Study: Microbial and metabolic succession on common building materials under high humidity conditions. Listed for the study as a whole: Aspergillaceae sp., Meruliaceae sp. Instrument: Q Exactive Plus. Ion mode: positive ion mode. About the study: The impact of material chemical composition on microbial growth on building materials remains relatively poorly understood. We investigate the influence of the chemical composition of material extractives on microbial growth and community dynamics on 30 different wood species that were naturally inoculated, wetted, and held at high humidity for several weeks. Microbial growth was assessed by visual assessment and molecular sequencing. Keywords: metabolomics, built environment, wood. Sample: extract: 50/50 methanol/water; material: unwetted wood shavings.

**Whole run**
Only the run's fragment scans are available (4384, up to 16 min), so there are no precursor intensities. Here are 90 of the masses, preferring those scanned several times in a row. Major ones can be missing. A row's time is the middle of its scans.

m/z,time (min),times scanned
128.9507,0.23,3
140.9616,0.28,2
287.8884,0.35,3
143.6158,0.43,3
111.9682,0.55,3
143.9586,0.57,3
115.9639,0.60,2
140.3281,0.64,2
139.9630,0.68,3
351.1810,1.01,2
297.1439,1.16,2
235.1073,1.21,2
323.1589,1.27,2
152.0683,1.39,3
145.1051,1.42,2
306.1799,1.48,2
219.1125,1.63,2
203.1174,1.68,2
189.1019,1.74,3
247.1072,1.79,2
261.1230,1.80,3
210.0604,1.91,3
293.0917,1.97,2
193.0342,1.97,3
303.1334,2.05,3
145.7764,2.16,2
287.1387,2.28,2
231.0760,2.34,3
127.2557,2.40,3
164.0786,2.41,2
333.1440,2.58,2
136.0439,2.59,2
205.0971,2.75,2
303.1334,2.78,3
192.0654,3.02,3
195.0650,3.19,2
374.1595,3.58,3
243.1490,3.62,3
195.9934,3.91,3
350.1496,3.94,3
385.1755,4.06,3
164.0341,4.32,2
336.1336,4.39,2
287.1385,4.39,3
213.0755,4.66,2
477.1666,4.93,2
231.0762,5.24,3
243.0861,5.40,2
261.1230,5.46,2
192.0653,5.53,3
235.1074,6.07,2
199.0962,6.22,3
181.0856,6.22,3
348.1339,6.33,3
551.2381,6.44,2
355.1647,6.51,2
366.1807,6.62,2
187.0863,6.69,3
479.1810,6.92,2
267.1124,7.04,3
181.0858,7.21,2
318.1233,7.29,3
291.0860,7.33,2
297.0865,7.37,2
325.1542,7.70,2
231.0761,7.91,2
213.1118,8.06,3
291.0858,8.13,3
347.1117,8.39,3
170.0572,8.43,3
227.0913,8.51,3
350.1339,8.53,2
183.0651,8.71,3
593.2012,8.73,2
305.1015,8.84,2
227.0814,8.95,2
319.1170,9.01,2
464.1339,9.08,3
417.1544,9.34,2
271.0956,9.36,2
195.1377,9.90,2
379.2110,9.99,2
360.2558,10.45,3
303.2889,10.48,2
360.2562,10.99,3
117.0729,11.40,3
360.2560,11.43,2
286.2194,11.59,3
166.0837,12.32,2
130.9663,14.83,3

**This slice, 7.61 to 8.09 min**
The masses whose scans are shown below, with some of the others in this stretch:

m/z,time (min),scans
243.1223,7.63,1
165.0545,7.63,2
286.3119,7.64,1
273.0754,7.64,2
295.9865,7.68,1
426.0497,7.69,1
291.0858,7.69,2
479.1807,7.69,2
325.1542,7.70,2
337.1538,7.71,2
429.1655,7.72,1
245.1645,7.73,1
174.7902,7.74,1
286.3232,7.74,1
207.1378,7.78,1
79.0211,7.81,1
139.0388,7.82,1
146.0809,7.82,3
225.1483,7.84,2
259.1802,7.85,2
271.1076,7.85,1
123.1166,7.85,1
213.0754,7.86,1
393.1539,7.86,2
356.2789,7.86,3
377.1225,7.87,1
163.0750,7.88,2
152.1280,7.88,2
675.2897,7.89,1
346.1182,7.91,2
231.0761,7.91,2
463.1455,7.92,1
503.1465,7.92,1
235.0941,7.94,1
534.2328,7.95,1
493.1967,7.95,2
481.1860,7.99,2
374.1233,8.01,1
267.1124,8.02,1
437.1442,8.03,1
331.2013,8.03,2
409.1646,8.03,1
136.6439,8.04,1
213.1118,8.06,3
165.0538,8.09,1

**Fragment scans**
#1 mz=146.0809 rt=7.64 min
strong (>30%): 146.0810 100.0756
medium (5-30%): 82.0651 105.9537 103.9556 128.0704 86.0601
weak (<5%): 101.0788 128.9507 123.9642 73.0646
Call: Likely formula C6H11NO3 ([M+H]+, ion C6H12NO3+). Class: Carboxylic acids and derivatives.
Chance of each structure for C6H11NO3 [M+H]+: CN1CC(O)CC1C(=O)O (0.06); O=C(O)C1CCC(O)CN1 (0.06); O=C(O)C1CC(O)CCN1 (0.03); other (0.85)
Peak formulas, by exact mass: 82.0651: C5H8N+; 86.0601: C4H8NO+; 100.0756: C5H10NO+; 128.0704: C6H10NO2+; 146.0810: C6H12NO3+ precursor

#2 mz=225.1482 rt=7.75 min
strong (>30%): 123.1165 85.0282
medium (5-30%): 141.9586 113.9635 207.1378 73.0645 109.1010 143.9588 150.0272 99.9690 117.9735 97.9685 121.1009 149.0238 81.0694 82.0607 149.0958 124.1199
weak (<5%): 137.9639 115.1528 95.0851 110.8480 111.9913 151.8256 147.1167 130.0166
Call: Ion formula C13H21O3+; adduct and structure open.
Peak formulas, by exact mass: 73.0645: C4H9O+; 81.0694: C6H9+; 85.0282: C4H5O2+; 95.0851: C7H11+; 109.1010: C8H13+; 121.1009: C9H13+; 123.1165: C9H15+; 149.0958: C10H13O+; 207.1378: C13H19O2+

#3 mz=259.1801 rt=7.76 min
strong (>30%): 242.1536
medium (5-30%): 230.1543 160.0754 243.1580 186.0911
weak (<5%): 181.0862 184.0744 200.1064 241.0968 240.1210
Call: Likely formula C16H22N2O ([M+H]+, ion C16H23N2O+).
Peak formulas, by exact mass: 160.0754: C10H10NO+; 186.0911: C12H12NO+; 230.1543: C15H20NO+; 242.1536: C16H20NO+

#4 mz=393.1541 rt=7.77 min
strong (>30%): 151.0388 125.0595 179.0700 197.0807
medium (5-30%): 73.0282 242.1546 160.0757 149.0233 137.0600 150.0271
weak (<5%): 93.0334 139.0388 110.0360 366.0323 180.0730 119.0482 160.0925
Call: Ion formula C20H25O8+; adduct and structure open. Class: Organooxygen compounds.
Peak formulas, by exact mass: 73.0282: C3H5O2+; 93.0334: C6H5O+; 125.0595: C7H9O2+; 137.0600: C8H9O2+; 149.0233: C8H5O3+; 151.0388: C8H7O3+; 179.0700: C10H11O3+; 197.0807: C10H13O4+

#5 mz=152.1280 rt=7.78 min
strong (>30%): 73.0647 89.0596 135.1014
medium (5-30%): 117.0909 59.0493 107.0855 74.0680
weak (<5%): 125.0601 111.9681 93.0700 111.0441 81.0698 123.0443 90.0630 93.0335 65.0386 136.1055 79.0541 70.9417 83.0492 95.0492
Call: Tentatively 2-(2-Ethoxyethoxy)ethanol, CCOCCOCCO (C6H14O3, [M+NH4]+). Class: Organooxygen compounds.
Chance of each structure for C6H14O3 [M+NH4]+: 2-(2-Ethoxyethoxy)ethanol, CCOCCOCCO (0.54); other (0.46)
Peak formulas, by exact mass: 59.0493: C3H7O+; 73.0647: C4H9O+; 89.0596: C4H9O2+; 117.0909: C6H13O2+; 135.1014: C6H15O3+

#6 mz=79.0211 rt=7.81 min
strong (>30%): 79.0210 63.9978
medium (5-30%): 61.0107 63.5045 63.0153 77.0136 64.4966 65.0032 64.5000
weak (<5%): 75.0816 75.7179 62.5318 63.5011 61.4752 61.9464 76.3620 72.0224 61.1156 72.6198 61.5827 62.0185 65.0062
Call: Likely Dimethyl sulfoxide, C[S+](C)[O-] or a close isomer (C2H6OS, [M+H]+). Class: Sulfoxides.
Chance of each structure for C2H6OS [M+H]+: Dimethyl sulfoxide, C[S+](C)[O-] (0.39); 2-Mercaptoethanol, OCCS (0.12); other (0.49)
Peak formulas, by exact mass: 61.0107: C2H5S+; 79.0210: C2H7OS+ precursor

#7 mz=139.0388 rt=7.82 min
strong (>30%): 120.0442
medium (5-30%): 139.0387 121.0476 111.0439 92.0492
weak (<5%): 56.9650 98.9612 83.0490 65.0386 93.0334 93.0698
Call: Ion formula C7H7O3+; adduct and structure open. Some main peaks are unassigned, so the spectrum may be mixed.

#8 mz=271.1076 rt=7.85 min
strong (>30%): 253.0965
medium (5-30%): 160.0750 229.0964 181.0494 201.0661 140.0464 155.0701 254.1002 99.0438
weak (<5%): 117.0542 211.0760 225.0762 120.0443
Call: Ion formula C15H15N2O3+; adduct and structure open.
Chance of each structure for C15H14N2O3 [M+H]+: O=C(NCCc1c[nH]c2ccc(O)cc12)c1ccco1 (in silico) (0.14); Cn1c2c(c(=O)c3ccccc31)C(=O)N1CCCC21O (0.06); other (0.80)
Peak formulas, by exact mass: 99.0438: C5H7O2+; 155.0701: C8H11O3+; 160.0750: C10H10NO+; 201.0661: C11H9N2O2+; 229.0964: C13H13N2O2+; 253.0965: C15H13N2O2+

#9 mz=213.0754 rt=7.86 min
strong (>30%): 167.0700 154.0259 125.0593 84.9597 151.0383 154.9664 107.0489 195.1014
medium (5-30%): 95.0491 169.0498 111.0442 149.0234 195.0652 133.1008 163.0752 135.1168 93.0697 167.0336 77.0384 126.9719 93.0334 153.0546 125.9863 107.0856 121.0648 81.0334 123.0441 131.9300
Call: Likely formula C10H12O5 ([M+H]+, ion C10H13O5+).
Peak formulas, by exact mass: 77.0384: C6H5+; 81.0334: C5H5O+; 93.0334: C6H5O+; 93.0697: C7H9+; 95.0491: C6H7O+; 107.0489: C7H7O+; 107.0856: C8H11+; 111.0442: C6H7O2+; 121.0648: C8H9O+; 123.0441: C7H7O2+; 125.0593: C7H9O2+; 149.0234: C8H5O3+; 151.0383: C8H7O3+; 153.0546: C8H9O3+; 154.0259: C7H6O4+•; 167.0336: C8H7O4+; 167.0700: C9H11O3+; 169.0498: C8H9O4+; 195.0652: C10H11O4+

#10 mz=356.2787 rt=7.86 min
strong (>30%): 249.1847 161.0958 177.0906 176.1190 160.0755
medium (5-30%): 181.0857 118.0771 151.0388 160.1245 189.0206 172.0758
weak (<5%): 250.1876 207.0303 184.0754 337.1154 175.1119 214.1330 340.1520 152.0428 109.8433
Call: Best ion formula, uncertain: C20H38NO4+.
Peak formulas, by exact mass: 118.0771: C9H10+•; 151.0388: C8H7O3+; 160.0755: C10H10NO+; 161.0958: C11H13O+; 176.1190: C12H16O+•; 177.0906: C11H13O2+; 181.0857: C10H13O3+

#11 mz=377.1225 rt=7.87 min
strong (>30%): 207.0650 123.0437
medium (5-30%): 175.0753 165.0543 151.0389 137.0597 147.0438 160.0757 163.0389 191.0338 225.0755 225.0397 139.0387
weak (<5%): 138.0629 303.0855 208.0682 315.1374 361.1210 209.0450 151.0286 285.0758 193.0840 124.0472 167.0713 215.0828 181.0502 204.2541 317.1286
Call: Likely formula C19H20O8 ([M+H]+, ion C19H21O8+). Class: Flavonoids.
Peak formulas, by exact mass: 123.0437: C7H7O2+; 137.0597: C8H9O2+; 139.0387: C7H7O3+; 147.0438: C9H7O2+; 151.0389: C8H7O3+; 163.0389: C9H7O3+; 165.0543: C9H9O3+; 175.0753: C11H11O2+; 191.0338: C10H7O4+; 207.0650: C11H11O4+; 225.0397: C10H9O6+; 225.0755: C11H13O5+; 303.0855: C16H15O6+

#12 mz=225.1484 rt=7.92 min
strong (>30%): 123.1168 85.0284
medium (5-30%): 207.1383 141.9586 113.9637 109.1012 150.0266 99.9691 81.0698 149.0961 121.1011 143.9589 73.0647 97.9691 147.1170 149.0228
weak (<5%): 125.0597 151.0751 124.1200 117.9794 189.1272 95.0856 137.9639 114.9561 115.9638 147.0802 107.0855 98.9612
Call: Likely formula C13H20O3 ([M+H]+, ion C13H21O3+).
Peak formulas, by exact mass: 73.0647: C4H9O+; 81.0698: C6H9+; 85.0284: C4H5O2+; 95.0856: C7H11+; 109.1012: C8H13+; 121.1011: C9H13+; 123.1168: C9H15+; 125.0597: C7H9O2+; 147.1170: C11H15+; 149.0961: C10H13O+; 151.0751: C9H11O2+; 189.1272: C13H17O+; 207.1383: C13H19O2+

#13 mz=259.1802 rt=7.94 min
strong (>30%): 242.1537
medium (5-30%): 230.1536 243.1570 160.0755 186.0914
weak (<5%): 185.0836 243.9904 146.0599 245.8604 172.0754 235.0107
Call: Likely formula C16H22N2O ([M+H]+, ion C16H23N2O+).
Peak formulas, by exact mass: 160.0755: C10H10NO+; 186.0914: C12H12NO+; 230.1536: C15H20NO+; 242.1537: C16H20NO+

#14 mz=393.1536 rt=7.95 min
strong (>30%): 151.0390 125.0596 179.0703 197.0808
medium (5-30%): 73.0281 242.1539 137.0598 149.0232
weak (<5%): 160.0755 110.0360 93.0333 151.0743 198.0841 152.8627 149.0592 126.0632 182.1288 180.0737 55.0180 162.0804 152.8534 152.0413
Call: Ion formula C20H25O8+; adduct and structure open. Class: Organooxygen compounds.
Peak formulas, by exact mass: 73.0281: C3H5O2+; 125.0596: C7H9O2+; 137.0598: C8H9O2+; 149.0232: C8H5O3+; 151.0390: C8H7O3+; 179.0703: C10H11O3+; 197.0808: C10H13O4+

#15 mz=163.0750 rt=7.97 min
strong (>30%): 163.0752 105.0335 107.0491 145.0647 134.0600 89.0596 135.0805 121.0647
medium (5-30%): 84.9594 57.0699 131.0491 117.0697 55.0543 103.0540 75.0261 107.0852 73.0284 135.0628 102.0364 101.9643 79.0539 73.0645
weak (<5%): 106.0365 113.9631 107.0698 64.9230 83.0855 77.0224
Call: Ion formula C10H11O2+; adduct and structure open.
Peak formulas, by exact mass: 55.0543: C4H7+; 73.0284: C3H5O2+; 79.0539: C6H7+; 103.0540: C8H7+; 105.0335: C7H5O+; 107.0491: C7H7O+; 107.0852: C8H11+; 117.0697: C9H9+; 121.0647: C8H9O+; 131.0491: C9H7O+; 135.0805: C9H11O+; 145.0647: C10H9O+; 163.0752: C10H11O2+ precursor

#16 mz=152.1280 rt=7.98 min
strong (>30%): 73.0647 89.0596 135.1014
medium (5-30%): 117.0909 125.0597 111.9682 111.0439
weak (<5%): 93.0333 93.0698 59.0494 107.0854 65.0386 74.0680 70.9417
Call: Tentatively 2-(2-Ethoxyethoxy)ethanol, CCOCCOCCO (C6H14O3, [M+NH4]+). Class: Organooxygen compounds.
Chance of each structure for C6H14O3 [M+NH4]+: 2-(2-Ethoxyethoxy)ethanol, CCOCCOCCO (0.54); other (0.46)
Peak formulas, by exact mass: 59.0494: C3H7O+; 73.0647: C4H9O+; 89.0596: C4H9O2+; 117.0909: C6H13O2+; 135.1014: C6H15O3+

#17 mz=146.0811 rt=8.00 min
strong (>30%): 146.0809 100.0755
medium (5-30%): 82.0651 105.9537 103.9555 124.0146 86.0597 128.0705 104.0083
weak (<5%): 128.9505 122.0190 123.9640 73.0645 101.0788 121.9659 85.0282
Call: Likely formula C6H11NO3 ([M+H]+, ion C6H12NO3+). Class: Carboxylic acids and derivatives.
Chance of each structure for C6H11NO3 [M+H]+: CN1CC(O)CC1C(=O)O (0.06); O=C(O)C1CCC(O)CN1 (0.06); O=C(O)C1CC(O)CCN1 (0.03); other (0.85)
Peak formulas, by exact mass: 82.0651: C5H8N+; 86.0597: C4H8NO+; 100.0755: C5H10NO+; 128.0705: C6H10NO2+; 146.0809: C6H12NO3+ precursor

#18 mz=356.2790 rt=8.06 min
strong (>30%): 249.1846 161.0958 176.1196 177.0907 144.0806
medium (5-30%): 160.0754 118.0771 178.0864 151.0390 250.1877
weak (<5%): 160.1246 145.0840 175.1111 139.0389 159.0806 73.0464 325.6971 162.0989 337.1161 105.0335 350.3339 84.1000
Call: Best ion formula, uncertain: C20H38NO4+.
Peak formulas, by exact mass: 118.0771: C9H10+•; 151.0390: C8H7O3+; 160.0754: C10H10NO+; 161.0958: C11H13O+; 176.1196: C12H16O+•; 177.0907: C11H13O2+; 178.0864: C10H12NO2+

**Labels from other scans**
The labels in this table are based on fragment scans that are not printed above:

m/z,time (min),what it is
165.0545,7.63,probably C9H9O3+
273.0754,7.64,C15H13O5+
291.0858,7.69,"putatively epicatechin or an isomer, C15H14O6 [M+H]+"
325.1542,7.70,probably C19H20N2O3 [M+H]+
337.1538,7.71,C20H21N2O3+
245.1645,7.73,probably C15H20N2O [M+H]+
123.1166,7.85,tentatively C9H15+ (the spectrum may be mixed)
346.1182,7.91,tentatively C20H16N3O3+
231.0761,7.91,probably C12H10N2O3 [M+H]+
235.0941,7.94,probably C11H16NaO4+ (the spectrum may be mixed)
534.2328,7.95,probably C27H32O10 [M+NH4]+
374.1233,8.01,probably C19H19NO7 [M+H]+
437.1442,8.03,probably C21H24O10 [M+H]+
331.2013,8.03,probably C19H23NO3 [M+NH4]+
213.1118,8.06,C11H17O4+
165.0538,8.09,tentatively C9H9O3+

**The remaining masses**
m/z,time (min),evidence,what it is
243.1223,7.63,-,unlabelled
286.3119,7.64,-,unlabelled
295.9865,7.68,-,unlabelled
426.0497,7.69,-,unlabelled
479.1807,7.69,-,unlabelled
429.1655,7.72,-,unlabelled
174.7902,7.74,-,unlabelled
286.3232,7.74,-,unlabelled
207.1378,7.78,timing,probably [M+H-H2O]+ of the molecule that gives 225.1483 (C13H20O3)
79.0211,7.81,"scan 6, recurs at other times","likely Dimethyl sulfoxide or an isomer, C2H6OS [M+H]+, usually a lab contaminant (perhaps background, or a peak's tail)"
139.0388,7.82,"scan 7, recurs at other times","probably C7H7O3+ (the spectrum may be mixed) (perhaps background, or a peak's tail)"
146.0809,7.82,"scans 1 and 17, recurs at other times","probably C6H11NO3 [M+H]+ (perhaps background, or a peak's tail)"
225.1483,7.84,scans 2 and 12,probably C13H20O3 [M+H]+
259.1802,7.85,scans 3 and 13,probably C16H22N2O [M+H]+
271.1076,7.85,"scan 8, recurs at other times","C15H15N2O3+ (perhaps background, or a peak's tail)"
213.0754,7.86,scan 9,probably C10H12O5 [M+H]+
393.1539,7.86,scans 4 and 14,C20H25O8+
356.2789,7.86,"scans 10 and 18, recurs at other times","tentatively C20H38NO4+ (perhaps background, or a peak's tail)"
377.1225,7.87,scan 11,probably C19H20O8 [M+H]+
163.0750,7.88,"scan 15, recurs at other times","C10H11O2+ (perhaps background, or a peak's tail)"
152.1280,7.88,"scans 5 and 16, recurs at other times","tentatively 2-(2-Ethoxyethoxy)ethanol, C6H14O3 [M+NH4]+, usually a lab contaminant (perhaps background, or a peak's tail)"
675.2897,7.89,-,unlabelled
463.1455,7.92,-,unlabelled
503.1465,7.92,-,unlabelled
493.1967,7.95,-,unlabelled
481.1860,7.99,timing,probably [M+H-2H2O]+ of the molecule that gives 534.2328 (C27H32O10)
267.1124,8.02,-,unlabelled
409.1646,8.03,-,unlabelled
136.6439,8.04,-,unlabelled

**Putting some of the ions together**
- At 7.84 min, 2 masses probably come from one molecule, C13H20O3: 225.1483 [M+H]+ and 207.1378 [M+H-H2O]+.
- At 7.95 min, 2 masses probably come from one molecule, C27H32O10: 534.2328 [M+NH4]+ and 481.1860 [M+H-2H2O]+.